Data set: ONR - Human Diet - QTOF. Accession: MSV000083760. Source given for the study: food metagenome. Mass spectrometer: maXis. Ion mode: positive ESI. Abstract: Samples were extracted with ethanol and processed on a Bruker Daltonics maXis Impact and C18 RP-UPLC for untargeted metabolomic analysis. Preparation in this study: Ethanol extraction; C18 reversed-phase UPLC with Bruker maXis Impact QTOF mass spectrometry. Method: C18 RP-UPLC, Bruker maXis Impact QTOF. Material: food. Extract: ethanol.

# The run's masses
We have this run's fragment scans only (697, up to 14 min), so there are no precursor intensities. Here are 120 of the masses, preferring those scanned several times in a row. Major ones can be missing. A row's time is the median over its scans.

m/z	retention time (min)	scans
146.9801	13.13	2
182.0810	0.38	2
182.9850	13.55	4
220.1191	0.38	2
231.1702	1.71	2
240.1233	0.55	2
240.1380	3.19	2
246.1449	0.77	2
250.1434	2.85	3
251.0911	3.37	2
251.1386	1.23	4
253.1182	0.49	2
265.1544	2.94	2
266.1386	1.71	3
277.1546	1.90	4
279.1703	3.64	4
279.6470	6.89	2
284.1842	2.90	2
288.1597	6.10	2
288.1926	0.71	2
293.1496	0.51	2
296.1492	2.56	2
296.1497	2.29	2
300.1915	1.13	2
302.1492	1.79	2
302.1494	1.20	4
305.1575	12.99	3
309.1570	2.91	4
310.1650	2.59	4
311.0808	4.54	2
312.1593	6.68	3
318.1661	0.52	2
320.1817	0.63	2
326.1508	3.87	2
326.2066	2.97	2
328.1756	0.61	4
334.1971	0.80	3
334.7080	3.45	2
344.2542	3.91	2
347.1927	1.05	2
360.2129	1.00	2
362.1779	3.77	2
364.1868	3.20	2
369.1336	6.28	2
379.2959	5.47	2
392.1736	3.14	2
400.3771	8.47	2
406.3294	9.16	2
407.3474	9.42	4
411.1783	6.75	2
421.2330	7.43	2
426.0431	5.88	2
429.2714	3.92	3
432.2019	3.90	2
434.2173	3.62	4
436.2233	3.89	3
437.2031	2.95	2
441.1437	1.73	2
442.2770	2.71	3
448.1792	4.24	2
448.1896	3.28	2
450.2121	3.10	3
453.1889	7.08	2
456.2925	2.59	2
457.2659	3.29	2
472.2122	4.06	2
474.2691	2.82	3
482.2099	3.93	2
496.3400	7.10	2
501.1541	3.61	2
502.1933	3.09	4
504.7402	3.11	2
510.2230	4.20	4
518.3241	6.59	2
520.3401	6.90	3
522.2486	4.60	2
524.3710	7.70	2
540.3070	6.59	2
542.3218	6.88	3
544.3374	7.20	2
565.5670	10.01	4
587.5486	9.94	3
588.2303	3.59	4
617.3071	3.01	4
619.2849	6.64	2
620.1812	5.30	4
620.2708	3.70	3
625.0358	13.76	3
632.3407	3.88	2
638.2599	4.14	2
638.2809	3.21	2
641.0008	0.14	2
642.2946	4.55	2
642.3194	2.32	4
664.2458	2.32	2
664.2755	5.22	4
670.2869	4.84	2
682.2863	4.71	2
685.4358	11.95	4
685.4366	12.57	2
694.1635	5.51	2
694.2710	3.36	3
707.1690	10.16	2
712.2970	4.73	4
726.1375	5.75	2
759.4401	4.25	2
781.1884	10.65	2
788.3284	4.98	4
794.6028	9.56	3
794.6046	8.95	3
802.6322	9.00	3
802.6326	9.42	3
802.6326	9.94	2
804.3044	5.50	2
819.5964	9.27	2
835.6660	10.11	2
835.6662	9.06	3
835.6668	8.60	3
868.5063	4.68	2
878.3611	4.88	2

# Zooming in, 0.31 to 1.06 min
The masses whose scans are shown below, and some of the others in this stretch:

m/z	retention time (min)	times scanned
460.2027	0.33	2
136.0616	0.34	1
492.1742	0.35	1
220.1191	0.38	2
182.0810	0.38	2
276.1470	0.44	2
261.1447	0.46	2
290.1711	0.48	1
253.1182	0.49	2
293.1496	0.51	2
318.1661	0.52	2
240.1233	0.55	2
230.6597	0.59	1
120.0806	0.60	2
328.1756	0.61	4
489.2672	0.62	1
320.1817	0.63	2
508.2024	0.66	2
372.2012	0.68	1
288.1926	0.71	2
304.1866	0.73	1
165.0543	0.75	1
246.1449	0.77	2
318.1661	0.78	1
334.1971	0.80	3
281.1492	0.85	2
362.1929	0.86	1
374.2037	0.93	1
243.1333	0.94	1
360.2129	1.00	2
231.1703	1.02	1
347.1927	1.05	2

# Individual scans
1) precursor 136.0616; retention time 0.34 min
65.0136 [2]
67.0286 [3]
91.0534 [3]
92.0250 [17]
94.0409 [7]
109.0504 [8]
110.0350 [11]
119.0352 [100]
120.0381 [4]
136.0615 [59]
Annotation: Composition C5H6N5+; not identified further. Possibly formed in the source. Estimated probability 1.00.
Annotated peaks: 136.0615 C5H6N5+ (precursor); 119.0352 C5H3N4+ (NH3 lost); 109.0504 C4H5N4+ (HCN lost); 92.0250 C4H2N3+ (CH4N2 lost)

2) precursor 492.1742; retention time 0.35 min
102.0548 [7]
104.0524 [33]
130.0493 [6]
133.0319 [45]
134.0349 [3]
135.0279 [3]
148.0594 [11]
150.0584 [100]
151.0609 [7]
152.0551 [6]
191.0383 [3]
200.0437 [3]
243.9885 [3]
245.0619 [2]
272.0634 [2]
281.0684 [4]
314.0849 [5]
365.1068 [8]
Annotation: By mass alone: 130.0493 C5H8NO3+, 102.0548 C4H8NO2+. No formula scored well. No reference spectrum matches.

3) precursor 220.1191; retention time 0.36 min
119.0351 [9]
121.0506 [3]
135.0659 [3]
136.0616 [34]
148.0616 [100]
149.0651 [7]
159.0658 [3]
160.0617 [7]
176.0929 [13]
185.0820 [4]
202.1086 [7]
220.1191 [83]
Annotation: Tentatively Zeatin, CC(=CCNc1nc[nH]c2ncnc1-2)CO (C10H13N5O, [M+H]+). Estimated probability 0.58.
Annotated peaks: 220.1191 C10H14N5O+ (precursor); 202.1086 C10H12N5+ (H2O lost); 176.0929 C8H10N5+ (C2H4O lost); 160.0617 C7H6N5+ (C3H8O lost); 148.0616 C6H6N5+ (C4H8O lost); 136.0616 C5H6N5+ (C5H8O lost); 119.0351 C5H3N4+
Structure candidates for C10H13N5O [M+H]+, most likely first: Zeatin, CC(=CCNc1nc[nH]c2ncnc1-2)CO 0.58; 3-ethyl-1-(7H-purin-6-yl)azetidin-3-ol, CCC1(O)CN(c2ncnc3nc[nH]c23)C1 0.09; something else 0.33

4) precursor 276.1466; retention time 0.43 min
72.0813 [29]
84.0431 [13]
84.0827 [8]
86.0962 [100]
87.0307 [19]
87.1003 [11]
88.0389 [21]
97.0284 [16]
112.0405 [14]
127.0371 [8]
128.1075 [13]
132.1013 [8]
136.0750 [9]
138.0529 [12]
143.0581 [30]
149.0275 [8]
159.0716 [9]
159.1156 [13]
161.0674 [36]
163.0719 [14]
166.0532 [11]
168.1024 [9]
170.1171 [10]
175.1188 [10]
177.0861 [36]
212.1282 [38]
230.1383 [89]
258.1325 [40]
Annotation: By mass alone: 168.1024 C9H14NO2+, 128.1075 C7H14NO+, 97.0284 C5H5O2+, 88.0389 C3H6NO2+, 86.0962 C5H12N+, 72.0813 C4H10N+. No formula scored well. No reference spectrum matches.

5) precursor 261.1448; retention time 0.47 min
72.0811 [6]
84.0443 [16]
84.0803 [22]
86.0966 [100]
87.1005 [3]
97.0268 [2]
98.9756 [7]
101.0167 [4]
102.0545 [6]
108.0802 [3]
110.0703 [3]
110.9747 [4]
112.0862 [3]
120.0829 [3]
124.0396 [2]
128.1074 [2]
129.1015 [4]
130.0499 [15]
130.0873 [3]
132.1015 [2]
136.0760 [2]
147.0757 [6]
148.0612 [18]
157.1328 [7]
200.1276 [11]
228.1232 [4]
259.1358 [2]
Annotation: Level 3: C11H20N2O5 | [M+H]+ | Leu-Glu or isomer | O=C(O)C(CCC(=O)O)NC(=O)C(N)CC(C)C.
Annotated peaks: 148.0612 C5H10NO4+; 147.0757 C5H11N2O3+; 136.0760 C8H10NO+; 130.0499 C5H8NO3+; 129.1015 C6H13N2O+; 102.0545 C4H8NO2+; 86.0966 C5H12N+; 84.0803 C5H10N+; 84.0443 C4H6NO+; 72.0811 C4H10N+

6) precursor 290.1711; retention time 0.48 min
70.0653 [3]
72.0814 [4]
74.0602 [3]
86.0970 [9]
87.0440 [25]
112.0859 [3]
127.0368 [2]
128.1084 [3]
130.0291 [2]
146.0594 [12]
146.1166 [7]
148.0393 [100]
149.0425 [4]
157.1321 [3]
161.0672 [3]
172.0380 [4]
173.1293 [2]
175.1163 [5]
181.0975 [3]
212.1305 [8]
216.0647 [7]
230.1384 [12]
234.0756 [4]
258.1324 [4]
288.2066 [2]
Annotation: By mass alone: 87.0440 C4H7O2+, 86.0970 C5H12N+. No formula scored well. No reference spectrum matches.

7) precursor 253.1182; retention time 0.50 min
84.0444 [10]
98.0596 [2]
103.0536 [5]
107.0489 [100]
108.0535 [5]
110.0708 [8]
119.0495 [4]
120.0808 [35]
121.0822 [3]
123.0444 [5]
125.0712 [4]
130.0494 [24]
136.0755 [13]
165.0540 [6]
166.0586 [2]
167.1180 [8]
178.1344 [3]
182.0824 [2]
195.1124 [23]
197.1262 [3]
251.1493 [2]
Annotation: C12H17N2O4+; most likely C12H16N2O4 as [M+H]+. No structure assigned. Estimated probability 0.95.
Annotated peaks: 195.1124 C10H15N2O2+ (C2H2O2 lost); 167.1180 C9H15N2O+ (C3H2O3 lost); 165.0540 C9H9O3+ (C3H8N2O lost); 136.0755 C8H10NO+; 130.0494 C5H8NO3+; 125.0712 C6H9N2O+; 123.0444 C7H7O2+; 120.0808 C8H10N+; 107.0489 C7H7O+; 103.0536 C8H7+; 84.0444 C4H6NO+

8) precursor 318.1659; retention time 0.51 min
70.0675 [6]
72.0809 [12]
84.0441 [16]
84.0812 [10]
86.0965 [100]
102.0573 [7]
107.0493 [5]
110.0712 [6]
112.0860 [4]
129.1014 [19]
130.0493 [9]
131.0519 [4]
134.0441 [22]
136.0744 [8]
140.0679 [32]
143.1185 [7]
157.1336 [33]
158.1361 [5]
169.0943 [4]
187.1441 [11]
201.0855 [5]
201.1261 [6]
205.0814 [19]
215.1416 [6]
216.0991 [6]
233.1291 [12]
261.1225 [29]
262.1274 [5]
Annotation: C13H24N3O6+; most likely C13H23N3O6 as [M+H]+. No structure assigned. Estimated probability 0.99.
Annotated peaks: 205.0814 C7H13N2O5+; 187.1441 C9H19N2O2+; 157.1336 C8H17N2O+; 143.1185 C7H15N2O+; 134.0441 C4H8NO4+; 130.0493 C5H8NO3+; 129.1014 C6H13N2O+; 112.0860 C5H10N3+; 110.0712 C5H8N3+; 107.0493 C7H7O+; 86.0965 C5H12N+; 84.0812 C5H10N+; 84.0441 C4H6NO+; 72.0809 C4H10N+
Structure candidates for C13H23N3O6 [M+H]+, most likely first: Leu-Ala-Asp, CC(C)CC(N)C(=O)NC(C)C(=O)NC(CC(=O)O)C(=O)O 0.20; Ile-Ala-Asp, CCC(C)C(N)C(=O)NC(C)C(=O)NC(CC(=O)O)C(=O)O 0.05; something else 0.75

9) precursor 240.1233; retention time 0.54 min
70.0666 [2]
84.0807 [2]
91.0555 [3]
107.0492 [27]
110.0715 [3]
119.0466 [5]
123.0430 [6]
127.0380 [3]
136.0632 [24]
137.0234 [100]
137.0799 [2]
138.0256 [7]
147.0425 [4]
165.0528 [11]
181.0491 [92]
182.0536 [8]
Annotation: Best ion formula, uncertain: C12H18NO4+. The call may need more than this one scan. Estimated probability 0.69.
Annotated peaks: 181.0491 C9H9O4+ (C3H9N lost); 137.0234 C7H5O3+; 123.0430 C7H7O2+; 107.0492 C7H7O+

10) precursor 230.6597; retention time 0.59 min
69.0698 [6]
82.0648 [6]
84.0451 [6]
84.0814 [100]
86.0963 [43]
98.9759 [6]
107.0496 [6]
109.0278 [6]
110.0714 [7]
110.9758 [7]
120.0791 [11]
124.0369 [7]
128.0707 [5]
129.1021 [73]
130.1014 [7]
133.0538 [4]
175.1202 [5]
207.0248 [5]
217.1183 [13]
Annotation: No formula scored well. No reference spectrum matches.

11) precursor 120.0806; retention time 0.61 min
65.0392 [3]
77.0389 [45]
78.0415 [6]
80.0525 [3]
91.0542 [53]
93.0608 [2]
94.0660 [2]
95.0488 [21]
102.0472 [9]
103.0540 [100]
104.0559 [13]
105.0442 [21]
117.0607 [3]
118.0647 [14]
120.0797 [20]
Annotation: Composition C8H10N+; not identified further. Estimated probability 1.00.
Annotated peaks: 120.0797 C8H10N+ (precursor); 103.0540 C8H7+ (NH3 lost); 91.0542 C7H7+ (CH3N lost); 77.0389 C6H5+ (C2H5N lost)

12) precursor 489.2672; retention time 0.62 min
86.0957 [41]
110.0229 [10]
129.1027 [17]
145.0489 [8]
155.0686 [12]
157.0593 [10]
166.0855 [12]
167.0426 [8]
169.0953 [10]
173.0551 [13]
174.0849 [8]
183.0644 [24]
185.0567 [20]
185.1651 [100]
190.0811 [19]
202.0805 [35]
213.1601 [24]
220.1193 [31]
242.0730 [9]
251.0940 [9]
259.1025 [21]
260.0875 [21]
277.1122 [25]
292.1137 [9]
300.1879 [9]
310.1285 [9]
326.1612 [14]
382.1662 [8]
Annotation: By mass alone: 173.0551 C6H9N2O4+, 129.1027 C6H13N2O+, 110.0229 C5H4NO2+, 86.0957 C5H12N+. No formula scored well. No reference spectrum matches.

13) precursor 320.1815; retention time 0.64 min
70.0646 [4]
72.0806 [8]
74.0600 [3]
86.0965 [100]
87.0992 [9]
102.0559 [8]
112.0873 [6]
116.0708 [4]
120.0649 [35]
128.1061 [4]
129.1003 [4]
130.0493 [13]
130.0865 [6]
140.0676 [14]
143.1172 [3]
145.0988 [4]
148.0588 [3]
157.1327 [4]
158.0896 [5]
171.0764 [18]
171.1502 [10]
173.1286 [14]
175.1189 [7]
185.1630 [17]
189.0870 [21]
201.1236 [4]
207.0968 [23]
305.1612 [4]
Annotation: [M+H]+ of C13H25N3O6; a weak lead is Ile-Ser-Thr, CCC(C)C(N)C(=O)NC(CO)C(=O)NC(C(=O)O)C(C)O or something close to it. Estimated probability 0.51. Likely class: Polypeptides.
Annotated peaks: 207.0968 C7H15N2O5+; 189.0870 C7H13N2O4+; 173.1286 C8H17N2O2+; 171.0764 C7H11N2O3+; 157.1327 C8H17N2O+; 130.0865 C6H12NO2+; 130.0493 C5H8NO3+; 120.0649 C4H10NO3+; 116.0708 C5H10NO2+; 112.0873 C5H10N3+; 86.0965 C5H12N+; 72.0806 C4H10N+
Structure candidates for C13H25N3O6 [M+H]+, most likely first: Ile-Ser-Thr, CCC(C)C(N)C(=O)NC(CO)C(=O)NC(C(=O)O)C(C)O 0.40; something else 0.60

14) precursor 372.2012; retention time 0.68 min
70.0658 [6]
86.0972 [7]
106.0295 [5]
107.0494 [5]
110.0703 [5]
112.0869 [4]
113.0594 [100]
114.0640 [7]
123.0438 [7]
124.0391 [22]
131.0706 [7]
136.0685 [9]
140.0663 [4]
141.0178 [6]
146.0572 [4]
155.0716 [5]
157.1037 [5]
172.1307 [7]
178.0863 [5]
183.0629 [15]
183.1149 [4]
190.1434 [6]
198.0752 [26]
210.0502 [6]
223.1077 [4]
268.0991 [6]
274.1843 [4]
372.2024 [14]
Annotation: Best ion formula, uncertain: C18H30NO7+. Estimated probability 0.54.
Annotated peaks: 372.2024 C18H30NO7+ (precursor); 198.0752 C9H12NO4+; 190.1434 C9H20NO3+; 178.0863 C10H12NO2+; 141.0178 C6H5O4+; 131.0706 C6H11O3+; 124.0391 C6H6NO2+; 123.0438 C7H7O2+; 113.0594 C6H9O2+; 107.0494 C7H7O+; 106.0295 C6H4NO+; 86.0972 C5H12N+; 70.0658 C4H8N+

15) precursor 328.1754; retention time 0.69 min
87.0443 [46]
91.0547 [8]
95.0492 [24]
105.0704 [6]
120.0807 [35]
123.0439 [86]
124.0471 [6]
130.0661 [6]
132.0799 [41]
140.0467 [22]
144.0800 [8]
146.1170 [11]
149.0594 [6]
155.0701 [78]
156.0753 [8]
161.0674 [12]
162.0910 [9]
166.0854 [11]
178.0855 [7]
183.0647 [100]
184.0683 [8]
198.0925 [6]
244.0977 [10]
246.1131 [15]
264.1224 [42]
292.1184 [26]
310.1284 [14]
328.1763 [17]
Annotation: Best ion formula, uncertain: C16H26NO6+. Estimated probability 0.59.
Annotated peaks: 328.1763 C16H26NO6+ (precursor); 264.1224 C14H18NO4+; 246.1131 C14H16NO3+; 244.0977 C14H14NO3+; 183.0647 C9H11O4+; 178.0855 C10H12NO2+; 166.0854 C9H12NO2+; 162.0910 C10H12NO+; 155.0701 C8H11O3+; 149.0594 C9H9O2+; 146.1170 C7H16NO2+; 144.0800 C10H10N+; 140.0467 C7H8O3+•; 132.0799 C9H10N+; 123.0439 C7H7O2+; 120.0807 C8H10N+; 105.0704 C8H9+; 95.0492 C6H7O+; 91.0547 C7H7+; 87.0443 C4H7O2+

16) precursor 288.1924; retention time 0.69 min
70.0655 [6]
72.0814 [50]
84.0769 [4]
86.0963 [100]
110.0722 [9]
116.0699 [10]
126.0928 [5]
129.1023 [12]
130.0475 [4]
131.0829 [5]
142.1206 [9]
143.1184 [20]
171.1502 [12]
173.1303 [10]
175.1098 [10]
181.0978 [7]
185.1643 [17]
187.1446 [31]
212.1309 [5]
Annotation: By mass alone: 143.1184 C7H15N2O+, 129.1023 C6H13N2O+, 116.0699 C5H10NO2+, 86.0963 C5H12N+, 72.0814 C4H10N+, 70.0655 C4H8N+. Formula candidates: C13H26N3O4+, score 0.44. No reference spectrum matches. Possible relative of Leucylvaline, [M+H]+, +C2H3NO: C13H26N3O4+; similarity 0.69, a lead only.

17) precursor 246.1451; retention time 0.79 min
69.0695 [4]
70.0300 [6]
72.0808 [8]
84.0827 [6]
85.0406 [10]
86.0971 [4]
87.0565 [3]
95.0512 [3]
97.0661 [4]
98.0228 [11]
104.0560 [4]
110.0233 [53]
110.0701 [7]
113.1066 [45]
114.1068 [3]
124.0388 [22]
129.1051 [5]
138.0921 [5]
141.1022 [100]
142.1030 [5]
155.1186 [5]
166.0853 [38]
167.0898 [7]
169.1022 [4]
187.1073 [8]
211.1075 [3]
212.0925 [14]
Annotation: [M+H]+ of C10H19N3O4; a weak lead is Asn-Leu, CC(C)CC(NC(=O)C(N)CC(N)=O)C(=O)O or something close to it. Estimated probability 0.64.
Annotated peaks: 187.1073 C8H15N2O3+ (C2H5NO lost); 166.0853 C9H12NO2+; 155.1186 C8H15N2O+ (C2H5NO3 lost); 141.1022 C7H13N2O+; 138.0921 C8H12NO+; 124.0388 C6H6NO2+; 113.1066 C6H13N2+; 110.0233 C5H4NO2+; 98.0228 C4H4NO2+; 86.0971 C5H12N+; 72.0808 C4H10N+; 69.0695 C5H9+

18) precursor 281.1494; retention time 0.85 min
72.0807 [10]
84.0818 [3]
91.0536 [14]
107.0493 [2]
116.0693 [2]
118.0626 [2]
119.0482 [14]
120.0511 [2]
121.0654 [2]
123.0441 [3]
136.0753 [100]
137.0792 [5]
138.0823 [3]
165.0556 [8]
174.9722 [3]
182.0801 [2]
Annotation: [M+H]+ of C14H20N2O4: Tyrosyl-Valine, CC(C)C(NC(=O)C(N)Cc1ccc(O)cc1)C(=O)O, or an isomer much like it. Estimated probability 0.97.
Annotated peaks: 136.0753 C8H10NO+; 119.0482 C8H7O+; 91.0536 C7H7+; 72.0807 C4H10N+

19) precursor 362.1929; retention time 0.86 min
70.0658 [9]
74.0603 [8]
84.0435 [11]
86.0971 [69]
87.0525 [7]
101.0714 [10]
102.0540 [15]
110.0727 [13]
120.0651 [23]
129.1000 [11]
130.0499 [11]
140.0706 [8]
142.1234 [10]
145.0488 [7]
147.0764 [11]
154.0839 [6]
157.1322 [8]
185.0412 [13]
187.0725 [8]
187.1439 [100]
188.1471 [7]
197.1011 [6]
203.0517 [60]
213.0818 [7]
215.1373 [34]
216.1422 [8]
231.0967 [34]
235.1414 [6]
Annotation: By mass alone: 147.0764 C5H11N2O3+, 140.0706 C7H10NO2+, 130.0499 C5H8NO3+, 120.0651 C4H10NO3+, 102.0540 C4H8NO2+, 101.0714 C4H9N2O+, 86.0971 C5H12N+, 84.0435 C4H6NO+, 74.0603 C3H8NO+, 70.0658 C4H8N+. No formula scored well. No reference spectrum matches.

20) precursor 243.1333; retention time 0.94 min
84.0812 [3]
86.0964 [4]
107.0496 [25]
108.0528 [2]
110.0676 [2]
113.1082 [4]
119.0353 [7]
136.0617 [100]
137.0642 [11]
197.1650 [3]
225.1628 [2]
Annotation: Best ion formula, uncertain: C11H19N2O4+. The call may need more than this one scan.

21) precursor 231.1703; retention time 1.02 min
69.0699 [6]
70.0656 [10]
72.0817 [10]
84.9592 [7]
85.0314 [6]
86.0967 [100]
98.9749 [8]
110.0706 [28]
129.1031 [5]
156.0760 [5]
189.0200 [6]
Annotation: Best ion formula, uncertain: C11H23N2O3+. The call may need more than this one scan. Estimated probability 0.84.
Annotated peaks: 129.1031 C6H13N2O+; 86.0967 C5H12N+; 72.0817 C4H10N+; 70.0656 C4H8N+; 69.0699 C5H9+

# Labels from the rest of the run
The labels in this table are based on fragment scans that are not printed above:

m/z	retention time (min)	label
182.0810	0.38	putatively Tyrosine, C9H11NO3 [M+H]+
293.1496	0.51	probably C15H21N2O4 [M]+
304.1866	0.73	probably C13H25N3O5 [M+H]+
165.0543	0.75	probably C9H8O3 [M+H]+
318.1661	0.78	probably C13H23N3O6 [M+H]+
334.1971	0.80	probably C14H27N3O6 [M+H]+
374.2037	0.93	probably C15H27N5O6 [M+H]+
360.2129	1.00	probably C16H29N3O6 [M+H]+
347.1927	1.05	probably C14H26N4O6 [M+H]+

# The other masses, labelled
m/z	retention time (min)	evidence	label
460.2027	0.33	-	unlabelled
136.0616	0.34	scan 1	C5H6N5+
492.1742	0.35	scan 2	unlabelled
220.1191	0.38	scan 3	tentatively Zeatin, C10H13N5O [M+H]+
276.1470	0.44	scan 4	unlabelled
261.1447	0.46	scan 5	tentatively Leu-Glu or an isomer, C11H20N2O5 [M+H]+
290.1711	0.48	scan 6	unlabelled
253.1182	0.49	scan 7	probably C12H16N2O4 [M+H]+
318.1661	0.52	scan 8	probably C13H23N3O6 [M+H]+
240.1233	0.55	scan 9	tentatively C12H18NO4+
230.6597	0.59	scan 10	unlabelled
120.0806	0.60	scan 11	C8H10N+
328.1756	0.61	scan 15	tentatively C16H26NO6+
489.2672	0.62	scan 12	unlabelled
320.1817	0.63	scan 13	tentatively Ile-Ser-Thr or an isomer, C13H25N3O6 [M+H]+
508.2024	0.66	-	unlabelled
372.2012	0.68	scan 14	tentatively C18H30NO7+
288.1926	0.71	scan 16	unlabelled
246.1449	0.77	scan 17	tentatively Asn-Leu or an isomer, C10H19N3O4 [M+H]+
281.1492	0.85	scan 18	Tyrosyl-Valine or an isomer, C14H20N2O4 [M+H]+
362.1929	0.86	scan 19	unlabelled
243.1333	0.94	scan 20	tentatively C11H19N2O4+
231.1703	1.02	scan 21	tentatively C11H23N2O3+